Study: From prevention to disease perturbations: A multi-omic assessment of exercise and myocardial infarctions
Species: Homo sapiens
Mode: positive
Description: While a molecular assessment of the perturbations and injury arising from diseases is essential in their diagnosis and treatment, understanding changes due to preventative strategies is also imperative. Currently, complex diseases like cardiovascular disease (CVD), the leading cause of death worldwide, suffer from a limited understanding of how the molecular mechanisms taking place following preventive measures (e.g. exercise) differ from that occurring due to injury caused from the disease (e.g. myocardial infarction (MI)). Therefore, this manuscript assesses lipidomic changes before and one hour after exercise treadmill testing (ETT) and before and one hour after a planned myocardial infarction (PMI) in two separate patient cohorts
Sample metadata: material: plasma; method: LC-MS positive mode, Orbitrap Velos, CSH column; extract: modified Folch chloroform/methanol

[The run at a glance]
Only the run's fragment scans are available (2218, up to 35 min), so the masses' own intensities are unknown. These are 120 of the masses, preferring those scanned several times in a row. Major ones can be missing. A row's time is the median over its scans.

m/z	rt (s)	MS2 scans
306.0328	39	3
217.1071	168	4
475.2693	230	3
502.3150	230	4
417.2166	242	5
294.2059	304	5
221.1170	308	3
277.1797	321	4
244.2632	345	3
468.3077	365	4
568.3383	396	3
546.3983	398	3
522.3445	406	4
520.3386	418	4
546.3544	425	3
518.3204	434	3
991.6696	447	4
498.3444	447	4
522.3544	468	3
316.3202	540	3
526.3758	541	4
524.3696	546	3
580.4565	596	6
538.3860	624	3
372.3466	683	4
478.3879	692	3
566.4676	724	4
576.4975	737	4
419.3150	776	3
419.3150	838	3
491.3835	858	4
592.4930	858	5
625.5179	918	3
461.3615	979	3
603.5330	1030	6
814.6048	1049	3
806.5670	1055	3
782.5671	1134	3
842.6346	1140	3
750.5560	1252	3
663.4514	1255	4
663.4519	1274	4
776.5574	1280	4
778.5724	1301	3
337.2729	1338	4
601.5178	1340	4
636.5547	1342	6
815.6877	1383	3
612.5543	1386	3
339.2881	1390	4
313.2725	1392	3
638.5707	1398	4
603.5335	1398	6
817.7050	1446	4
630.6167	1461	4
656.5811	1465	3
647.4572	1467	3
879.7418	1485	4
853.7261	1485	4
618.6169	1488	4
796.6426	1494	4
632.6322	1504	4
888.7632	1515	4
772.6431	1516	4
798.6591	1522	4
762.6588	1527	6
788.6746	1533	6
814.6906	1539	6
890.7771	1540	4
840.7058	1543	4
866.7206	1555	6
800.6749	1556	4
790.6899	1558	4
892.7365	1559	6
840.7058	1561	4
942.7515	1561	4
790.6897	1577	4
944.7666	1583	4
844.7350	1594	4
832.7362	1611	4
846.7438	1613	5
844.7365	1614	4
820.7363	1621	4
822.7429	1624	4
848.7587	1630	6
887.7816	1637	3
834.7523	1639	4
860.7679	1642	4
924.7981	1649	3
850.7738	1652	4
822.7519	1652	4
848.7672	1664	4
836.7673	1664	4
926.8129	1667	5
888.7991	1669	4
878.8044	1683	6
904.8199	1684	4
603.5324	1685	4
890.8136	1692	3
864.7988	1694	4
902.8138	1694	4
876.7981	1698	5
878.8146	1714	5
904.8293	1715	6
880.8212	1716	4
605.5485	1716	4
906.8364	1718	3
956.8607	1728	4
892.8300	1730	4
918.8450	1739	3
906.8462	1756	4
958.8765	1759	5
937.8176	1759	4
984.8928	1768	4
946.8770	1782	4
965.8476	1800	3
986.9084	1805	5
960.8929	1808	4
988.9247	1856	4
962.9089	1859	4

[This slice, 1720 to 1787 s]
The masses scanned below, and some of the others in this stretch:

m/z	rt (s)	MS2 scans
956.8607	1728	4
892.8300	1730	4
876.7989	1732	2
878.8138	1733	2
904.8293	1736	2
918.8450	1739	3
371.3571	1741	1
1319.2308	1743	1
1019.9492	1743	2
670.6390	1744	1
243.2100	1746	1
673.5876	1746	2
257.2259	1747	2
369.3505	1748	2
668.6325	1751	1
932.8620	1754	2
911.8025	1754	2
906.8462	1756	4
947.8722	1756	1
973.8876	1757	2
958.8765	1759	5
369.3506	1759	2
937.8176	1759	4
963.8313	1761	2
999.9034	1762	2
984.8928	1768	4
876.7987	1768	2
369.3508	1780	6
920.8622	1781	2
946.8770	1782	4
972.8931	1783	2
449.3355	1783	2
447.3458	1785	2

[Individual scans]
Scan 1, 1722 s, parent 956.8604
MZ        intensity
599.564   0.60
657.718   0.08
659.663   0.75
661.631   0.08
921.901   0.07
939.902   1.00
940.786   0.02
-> Tentative composition C61H114NO6+.

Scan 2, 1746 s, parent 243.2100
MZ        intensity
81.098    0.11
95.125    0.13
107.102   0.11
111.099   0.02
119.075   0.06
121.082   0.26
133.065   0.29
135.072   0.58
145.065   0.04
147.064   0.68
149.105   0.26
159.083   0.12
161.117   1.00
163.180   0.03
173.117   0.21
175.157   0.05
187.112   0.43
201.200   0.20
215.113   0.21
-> Ion formula C18H27+; adduct and structure open. This scan alone may not settle the call. Some main peaks are unassigned, so the spectrum may be mixed.

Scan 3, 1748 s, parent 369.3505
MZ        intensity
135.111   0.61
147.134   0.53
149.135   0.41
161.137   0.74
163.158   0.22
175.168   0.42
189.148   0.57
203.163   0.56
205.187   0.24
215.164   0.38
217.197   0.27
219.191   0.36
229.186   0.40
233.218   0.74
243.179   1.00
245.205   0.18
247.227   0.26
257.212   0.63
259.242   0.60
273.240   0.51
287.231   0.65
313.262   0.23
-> Ion formula C27H45+; adduct and structure open. This scan alone may not settle the call. Some main peaks are unassigned, so the spectrum may be mixed.

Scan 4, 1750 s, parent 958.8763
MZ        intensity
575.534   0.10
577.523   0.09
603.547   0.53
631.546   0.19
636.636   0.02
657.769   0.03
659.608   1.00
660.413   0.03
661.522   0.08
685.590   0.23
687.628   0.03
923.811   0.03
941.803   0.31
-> Ion formula C61H116NO6+; adduct and structure open.

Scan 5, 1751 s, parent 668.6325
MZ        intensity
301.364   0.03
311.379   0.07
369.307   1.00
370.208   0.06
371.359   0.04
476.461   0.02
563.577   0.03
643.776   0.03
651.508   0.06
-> Ion formula C45H82NO2+; adduct and structure open. This scan alone may not settle the call. Some main peaks are unassigned, so the spectrum may be mixed.

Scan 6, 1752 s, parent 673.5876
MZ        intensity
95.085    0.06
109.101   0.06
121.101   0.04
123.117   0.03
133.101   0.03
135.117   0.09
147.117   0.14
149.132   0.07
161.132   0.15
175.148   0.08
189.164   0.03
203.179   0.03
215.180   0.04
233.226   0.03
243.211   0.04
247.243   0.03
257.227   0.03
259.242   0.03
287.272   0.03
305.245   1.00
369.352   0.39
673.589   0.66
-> C45H78NaO2+; most likely C45H78O2 as [M+Na]+. No structure assigned. Likely class: Steroids and steroid derivatives.
Fragment ions:
  95.085 C7H11+
  109.101 C8H13+
  135.117 C10H15+
  147.117 C11H15+
  149.132 C11H17+
  161.132 C12H17+
  175.148 C13H19+
  215.180 C16H23+
  305.245 C18H34NaO2+
  369.352 C27H45+
  673.589 precursor

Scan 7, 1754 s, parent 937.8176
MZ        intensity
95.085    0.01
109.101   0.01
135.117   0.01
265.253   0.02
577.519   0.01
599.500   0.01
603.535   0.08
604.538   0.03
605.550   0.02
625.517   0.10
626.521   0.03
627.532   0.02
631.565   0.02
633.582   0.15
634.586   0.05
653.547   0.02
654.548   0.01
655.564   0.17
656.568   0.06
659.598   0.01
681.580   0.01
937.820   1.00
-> C59H110NaO6+; most likely C59H110O6 as [M+Na]+. No structure assigned. Likely class: Glycerolipids.
Fragment ions:
  95.085 C7H11+
  109.101 C8H13+
  135.117 C10H15+
  265.253 C18H33O+
  577.519 C37H69O4+
  599.500 C37H68NaO4+
  603.535 C39H71O4+
  605.550 C39H73O4+
  625.517 C39H70NaO4+
  633.582 C41H77O4+
  653.547 C41H74NaO4+
  659.598 C43H79O4+
  681.580 C43H78NaO4+
  937.820 precursor

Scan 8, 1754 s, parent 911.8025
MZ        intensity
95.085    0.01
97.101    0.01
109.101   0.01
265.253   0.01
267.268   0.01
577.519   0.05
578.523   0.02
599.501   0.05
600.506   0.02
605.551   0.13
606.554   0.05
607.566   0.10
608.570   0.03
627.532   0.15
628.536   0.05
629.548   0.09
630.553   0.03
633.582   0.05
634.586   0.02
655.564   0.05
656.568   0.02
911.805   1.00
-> C57H108NaO6+; most likely C57H108O6 as [M+Na]+. No structure assigned.
Fragment ions:
  95.085 C7H11+
  97.101 C7H13+
  109.101 C8H13+
  265.253 C18H33O+
  267.268 C18H35O+
  577.519 C37H69O4+
  599.501 C37H68NaO4+
  605.551 C39H73O4+
  627.532 C39H72NaO4+
  633.582 C41H77O4+
  655.564 C41H76NaO4+
  911.805 precursor

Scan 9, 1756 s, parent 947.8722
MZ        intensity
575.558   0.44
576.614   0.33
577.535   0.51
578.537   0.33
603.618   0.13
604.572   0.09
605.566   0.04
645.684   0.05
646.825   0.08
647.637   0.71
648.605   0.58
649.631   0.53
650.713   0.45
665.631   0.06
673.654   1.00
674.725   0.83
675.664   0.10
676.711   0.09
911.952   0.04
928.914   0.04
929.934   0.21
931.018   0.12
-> Tentative composition C59H115N2O6+. This scan alone may not settle the call.

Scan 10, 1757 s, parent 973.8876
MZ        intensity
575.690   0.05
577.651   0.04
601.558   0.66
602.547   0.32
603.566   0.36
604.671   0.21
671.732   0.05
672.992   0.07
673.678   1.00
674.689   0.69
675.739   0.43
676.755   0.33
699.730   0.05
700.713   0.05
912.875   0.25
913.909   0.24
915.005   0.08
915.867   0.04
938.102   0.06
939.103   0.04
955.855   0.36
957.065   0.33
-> Tentative composition C61H117N2O6+. Another ion of the same compound would help confirm this.

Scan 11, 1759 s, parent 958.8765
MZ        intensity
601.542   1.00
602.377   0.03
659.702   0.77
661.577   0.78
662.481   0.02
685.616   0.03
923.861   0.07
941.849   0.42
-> C61H116NO6+; most likely C61H112O6 as [M+NH4]+. No structure assigned.
Fragment ions:
  601.542 C36H73O6+
  661.577 C42H77O5+
  941.849 C61H113O6+ loss of NH3

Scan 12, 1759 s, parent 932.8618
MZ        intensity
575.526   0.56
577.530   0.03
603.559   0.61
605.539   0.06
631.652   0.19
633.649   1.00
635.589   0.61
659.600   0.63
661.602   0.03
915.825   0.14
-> Ion formula C59H114NO6+; adduct and structure open.

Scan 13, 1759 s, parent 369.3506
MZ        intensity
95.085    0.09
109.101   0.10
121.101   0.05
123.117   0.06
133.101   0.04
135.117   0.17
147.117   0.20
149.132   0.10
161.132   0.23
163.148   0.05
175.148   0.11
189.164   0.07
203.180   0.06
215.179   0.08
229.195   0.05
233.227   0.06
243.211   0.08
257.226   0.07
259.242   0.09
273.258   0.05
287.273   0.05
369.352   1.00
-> Ion formula C27H45+; adduct and structure open.
Fragment ions:
  95.085 C7H11+
  109.101 C8H13+
  121.101 C9H13+
  123.117 C9H15+
  133.101 C10H13+
  135.117 C10H15+
  147.117 C11H15+
  149.132 C11H17+
  161.132 C12H17+
  163.148 C12H19+
  175.148 C13H19+
  189.164 C14H21+
  203.180 C15H23+
  215.179 C16H23+
  229.195 C17H25+
  233.227 C17H29+
  243.211 C18H27+
  257.226 C19H29+
  259.242 C19H31+
  273.258 C20H33+ loss of C7H12
  287.273 C21H35+ loss of C6H10
  369.352 precursor

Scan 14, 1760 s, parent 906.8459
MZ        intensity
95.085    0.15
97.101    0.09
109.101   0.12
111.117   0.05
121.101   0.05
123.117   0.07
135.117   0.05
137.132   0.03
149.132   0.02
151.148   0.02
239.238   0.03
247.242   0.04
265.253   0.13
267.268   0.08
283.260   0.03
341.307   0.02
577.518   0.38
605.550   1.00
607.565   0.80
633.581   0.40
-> Appears at about the same time as scan 8, and the two masses fit one molecule, C57H108O6, as [M+Na]+ there and [M+NH4]+ here. Level 3: TG 54:1 | C57H108O6 | [M+NH4]+. Only the total of carbons and double bonds is known.
Fragment ions:
  95.085 C7H11+
  97.101 C7H13+
  109.101 C8H13+
  111.117 C8H15+
  121.101 C9H13+
  123.117 C9H15+
  135.117 C10H15+
  247.242 C18H31+
  265.253 C18H33O+
  267.268 C18H35O+
  577.518 C37H69O4+
  605.550 C39H73O4+
  607.565 C39H75O4+
  633.581 C41H77O4+

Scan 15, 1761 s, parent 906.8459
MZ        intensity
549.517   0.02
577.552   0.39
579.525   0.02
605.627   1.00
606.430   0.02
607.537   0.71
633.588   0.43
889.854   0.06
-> Appears at about the same time as scan 8, and together they fit one molecule, C57H108O6, as [M+Na]+ there and [M+NH4]+ here. So this ion is probably C57H112NO6+.

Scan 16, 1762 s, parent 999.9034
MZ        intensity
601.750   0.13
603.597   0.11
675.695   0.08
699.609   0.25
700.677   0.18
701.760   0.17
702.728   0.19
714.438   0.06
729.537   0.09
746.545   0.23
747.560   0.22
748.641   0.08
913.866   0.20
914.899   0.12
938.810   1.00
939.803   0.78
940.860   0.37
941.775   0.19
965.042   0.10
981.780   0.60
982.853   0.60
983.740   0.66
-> Tentative composition C63H119N2O6+. Another ion of the same compound would help confirm this.

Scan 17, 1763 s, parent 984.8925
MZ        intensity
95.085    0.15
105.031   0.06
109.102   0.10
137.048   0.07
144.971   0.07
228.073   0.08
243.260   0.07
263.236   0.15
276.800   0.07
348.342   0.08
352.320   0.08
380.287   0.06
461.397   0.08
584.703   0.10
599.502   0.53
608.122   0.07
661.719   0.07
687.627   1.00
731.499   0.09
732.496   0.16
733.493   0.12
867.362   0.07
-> [M+NH4]+ of TG 60:4, C63H114O6 (rule-based lipid annotation).
Fragment ions:
  95.085 C7H11+
  109.102 C8H13+
  352.320 C22H42NO2+
  461.397 C30H53O3+
  599.502 C39H67O4+
  661.719 C46H93O+
  687.627 C45H83O4+

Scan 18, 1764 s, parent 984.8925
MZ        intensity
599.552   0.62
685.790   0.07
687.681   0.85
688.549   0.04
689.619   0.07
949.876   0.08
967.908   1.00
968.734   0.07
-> Ion formula C63H118NO6+; adduct and structure open. This scan alone may not settle the call.

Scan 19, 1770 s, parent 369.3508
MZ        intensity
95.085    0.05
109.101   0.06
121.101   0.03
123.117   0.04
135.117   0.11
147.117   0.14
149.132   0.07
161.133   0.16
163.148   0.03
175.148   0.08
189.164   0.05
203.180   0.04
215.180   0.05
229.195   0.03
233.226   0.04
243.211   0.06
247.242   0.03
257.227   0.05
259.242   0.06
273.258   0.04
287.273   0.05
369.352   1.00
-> Ion formula C27H45+; adduct and structure open.
Fragment ions:
  95.085 C7H11+
  109.101 C8H13+
  121.101 C9H13+
  123.117 C9H15+
  135.117 C10H15+
  147.117 C11H15+
  149.132 C11H17+
  161.133 C12H17+
  163.148 C12H19+
  175.148 C13H19+
  189.164 C14H21+
  203.180 C15H23+
  215.180 C16H23+
  229.195 C17H25+
  233.226 C17H29+
  243.211 C18H27+
  247.242 C18H31+
  257.227 C19H29+
  259.242 C19H31+
  273.258 C20H33+ loss of C7H12
  287.273 C21H35+ loss of C6H10
  369.352 precursor

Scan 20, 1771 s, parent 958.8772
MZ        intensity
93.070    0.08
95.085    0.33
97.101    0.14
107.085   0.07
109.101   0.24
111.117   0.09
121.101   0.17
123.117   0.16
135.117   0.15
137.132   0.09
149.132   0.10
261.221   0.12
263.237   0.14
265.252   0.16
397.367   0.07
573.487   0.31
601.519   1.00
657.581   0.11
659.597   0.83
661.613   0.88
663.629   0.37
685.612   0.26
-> Lipid: TG 58:3 (C61H112O6, [M+NH4]+).
Fragment ions:
  93.070 C7H9+
  95.085 C7H11+
  97.101 C7H13+
  107.085 C8H11+
  109.101 C8H13+
  111.117 C8H15+
  121.101 C9H13+
  123.117 C9H15+
  135.117 C10H15+
  137.132 C10H17+
  149.132 C11H17+
  261.221 C18H29O+
  263.237 C18H31O+
  265.252 C18H33O+
  397.367 C25H49O3+
  573.487 C37H65O4+
  601.519 C39H69O4+
  657.581 C43H77O4+
  659.597 C43H79O4+
  661.613 C43H81O4+
  663.629 C43H83O4+
  685.612 C45H81O4+

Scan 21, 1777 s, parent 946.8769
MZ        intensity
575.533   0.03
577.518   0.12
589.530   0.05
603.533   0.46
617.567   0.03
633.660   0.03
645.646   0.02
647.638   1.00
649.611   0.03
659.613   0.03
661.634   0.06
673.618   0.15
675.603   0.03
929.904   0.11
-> Ion formula C60H116NO6+; adduct and structure open.

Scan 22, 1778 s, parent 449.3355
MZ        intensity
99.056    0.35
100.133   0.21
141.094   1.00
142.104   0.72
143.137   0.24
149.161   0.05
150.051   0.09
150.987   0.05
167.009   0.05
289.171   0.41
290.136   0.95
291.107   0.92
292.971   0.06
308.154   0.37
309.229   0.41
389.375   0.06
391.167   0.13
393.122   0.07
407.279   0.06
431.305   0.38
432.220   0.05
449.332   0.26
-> Tentative composition C26H45N2O4+. This scan alone may not settle the call. Some main peaks are unassigned, so the spectrum may be mixed.

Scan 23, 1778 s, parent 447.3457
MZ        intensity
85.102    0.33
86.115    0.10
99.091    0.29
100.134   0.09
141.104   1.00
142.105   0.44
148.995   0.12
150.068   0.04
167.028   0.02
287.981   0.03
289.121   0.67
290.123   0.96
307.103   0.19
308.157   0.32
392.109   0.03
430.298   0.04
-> Tentative composition C28H47O4+. This scan alone may not settle the call. Some main peaks are unassigned, so the spectrum may be mixed.

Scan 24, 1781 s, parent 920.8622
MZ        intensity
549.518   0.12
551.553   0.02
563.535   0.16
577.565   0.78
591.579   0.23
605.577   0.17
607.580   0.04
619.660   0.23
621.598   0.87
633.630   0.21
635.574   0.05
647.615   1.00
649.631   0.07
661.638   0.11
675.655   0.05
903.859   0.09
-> Tentative composition C58H114NO6+.

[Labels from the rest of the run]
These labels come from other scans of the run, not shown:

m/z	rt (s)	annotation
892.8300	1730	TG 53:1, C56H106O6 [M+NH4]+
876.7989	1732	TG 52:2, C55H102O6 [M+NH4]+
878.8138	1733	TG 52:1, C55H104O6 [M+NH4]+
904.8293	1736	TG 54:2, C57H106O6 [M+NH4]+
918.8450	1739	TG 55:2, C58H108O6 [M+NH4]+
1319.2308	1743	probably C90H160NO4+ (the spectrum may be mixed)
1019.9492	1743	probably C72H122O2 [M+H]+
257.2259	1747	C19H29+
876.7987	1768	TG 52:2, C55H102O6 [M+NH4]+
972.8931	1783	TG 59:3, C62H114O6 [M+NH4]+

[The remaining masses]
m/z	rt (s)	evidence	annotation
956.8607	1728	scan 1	tentatively C61H114NO6+
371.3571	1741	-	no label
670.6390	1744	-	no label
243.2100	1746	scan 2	probably C18H27+ (the spectrum may be mixed)
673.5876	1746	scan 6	probably C45H78O2 [M+Na]+
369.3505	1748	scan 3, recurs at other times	probably C27H45+ (the spectrum may be mixed) (perhaps background, or a peak's tail)
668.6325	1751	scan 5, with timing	probably [M+NH4]+ of the molecule that gives 673.5876 (C45H78O2)
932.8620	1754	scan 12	probably C59H114NO6+
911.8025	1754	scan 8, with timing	probably [M+Na]+ of the molecule that gives 906.8462 (TG 54:1)
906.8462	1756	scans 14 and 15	TG 54:1, C57H108O6 [M+NH4]+
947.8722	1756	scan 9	tentatively C59H115N2O6+
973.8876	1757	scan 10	tentatively C61H117N2O6+
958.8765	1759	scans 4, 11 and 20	TG 58:3, C61H112O6 [M+NH4]+
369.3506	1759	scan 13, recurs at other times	C27H45+ (perhaps background, or a peak's tail)
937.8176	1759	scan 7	probably C59H110O6 [M+Na]+
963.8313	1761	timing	probably [M+Na]+ of the molecule that gives 958.8765 (TG 58:3)
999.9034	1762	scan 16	tentatively C63H119N2O6+
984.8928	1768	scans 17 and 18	TG 60:4, C63H114O6 [M+NH4]+
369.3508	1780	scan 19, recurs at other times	C27H45+ (perhaps background, or a peak's tail)
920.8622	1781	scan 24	tentatively C58H114NO6+
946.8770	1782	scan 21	probably C60H116NO6+
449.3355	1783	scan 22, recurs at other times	tentatively C26H45N2O4+ (the spectrum may be mixed) (perhaps background, or a peak's tail)
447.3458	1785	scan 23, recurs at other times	tentatively C28H47O4+ (the spectrum may be mixed) (perhaps background, or a peak's tail)

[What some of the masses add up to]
- At 1746 s, 2 masses probably come from one molecule, C45H78O2: 673.5876 [M+Na]+ and 668.6325 [M+NH4]+.
- At 1756 s, 2 masses probably come from one molecule, TG 54:1 (C57H108O6): 906.8462 [M+NH4]+ and 911.8025 [M+Na]+.
- At 1759 s, 2 masses probably come from one molecule, TG 58:3 (C61H112O6): 958.8765 [M+NH4]+ and 963.8313 [M+Na]+.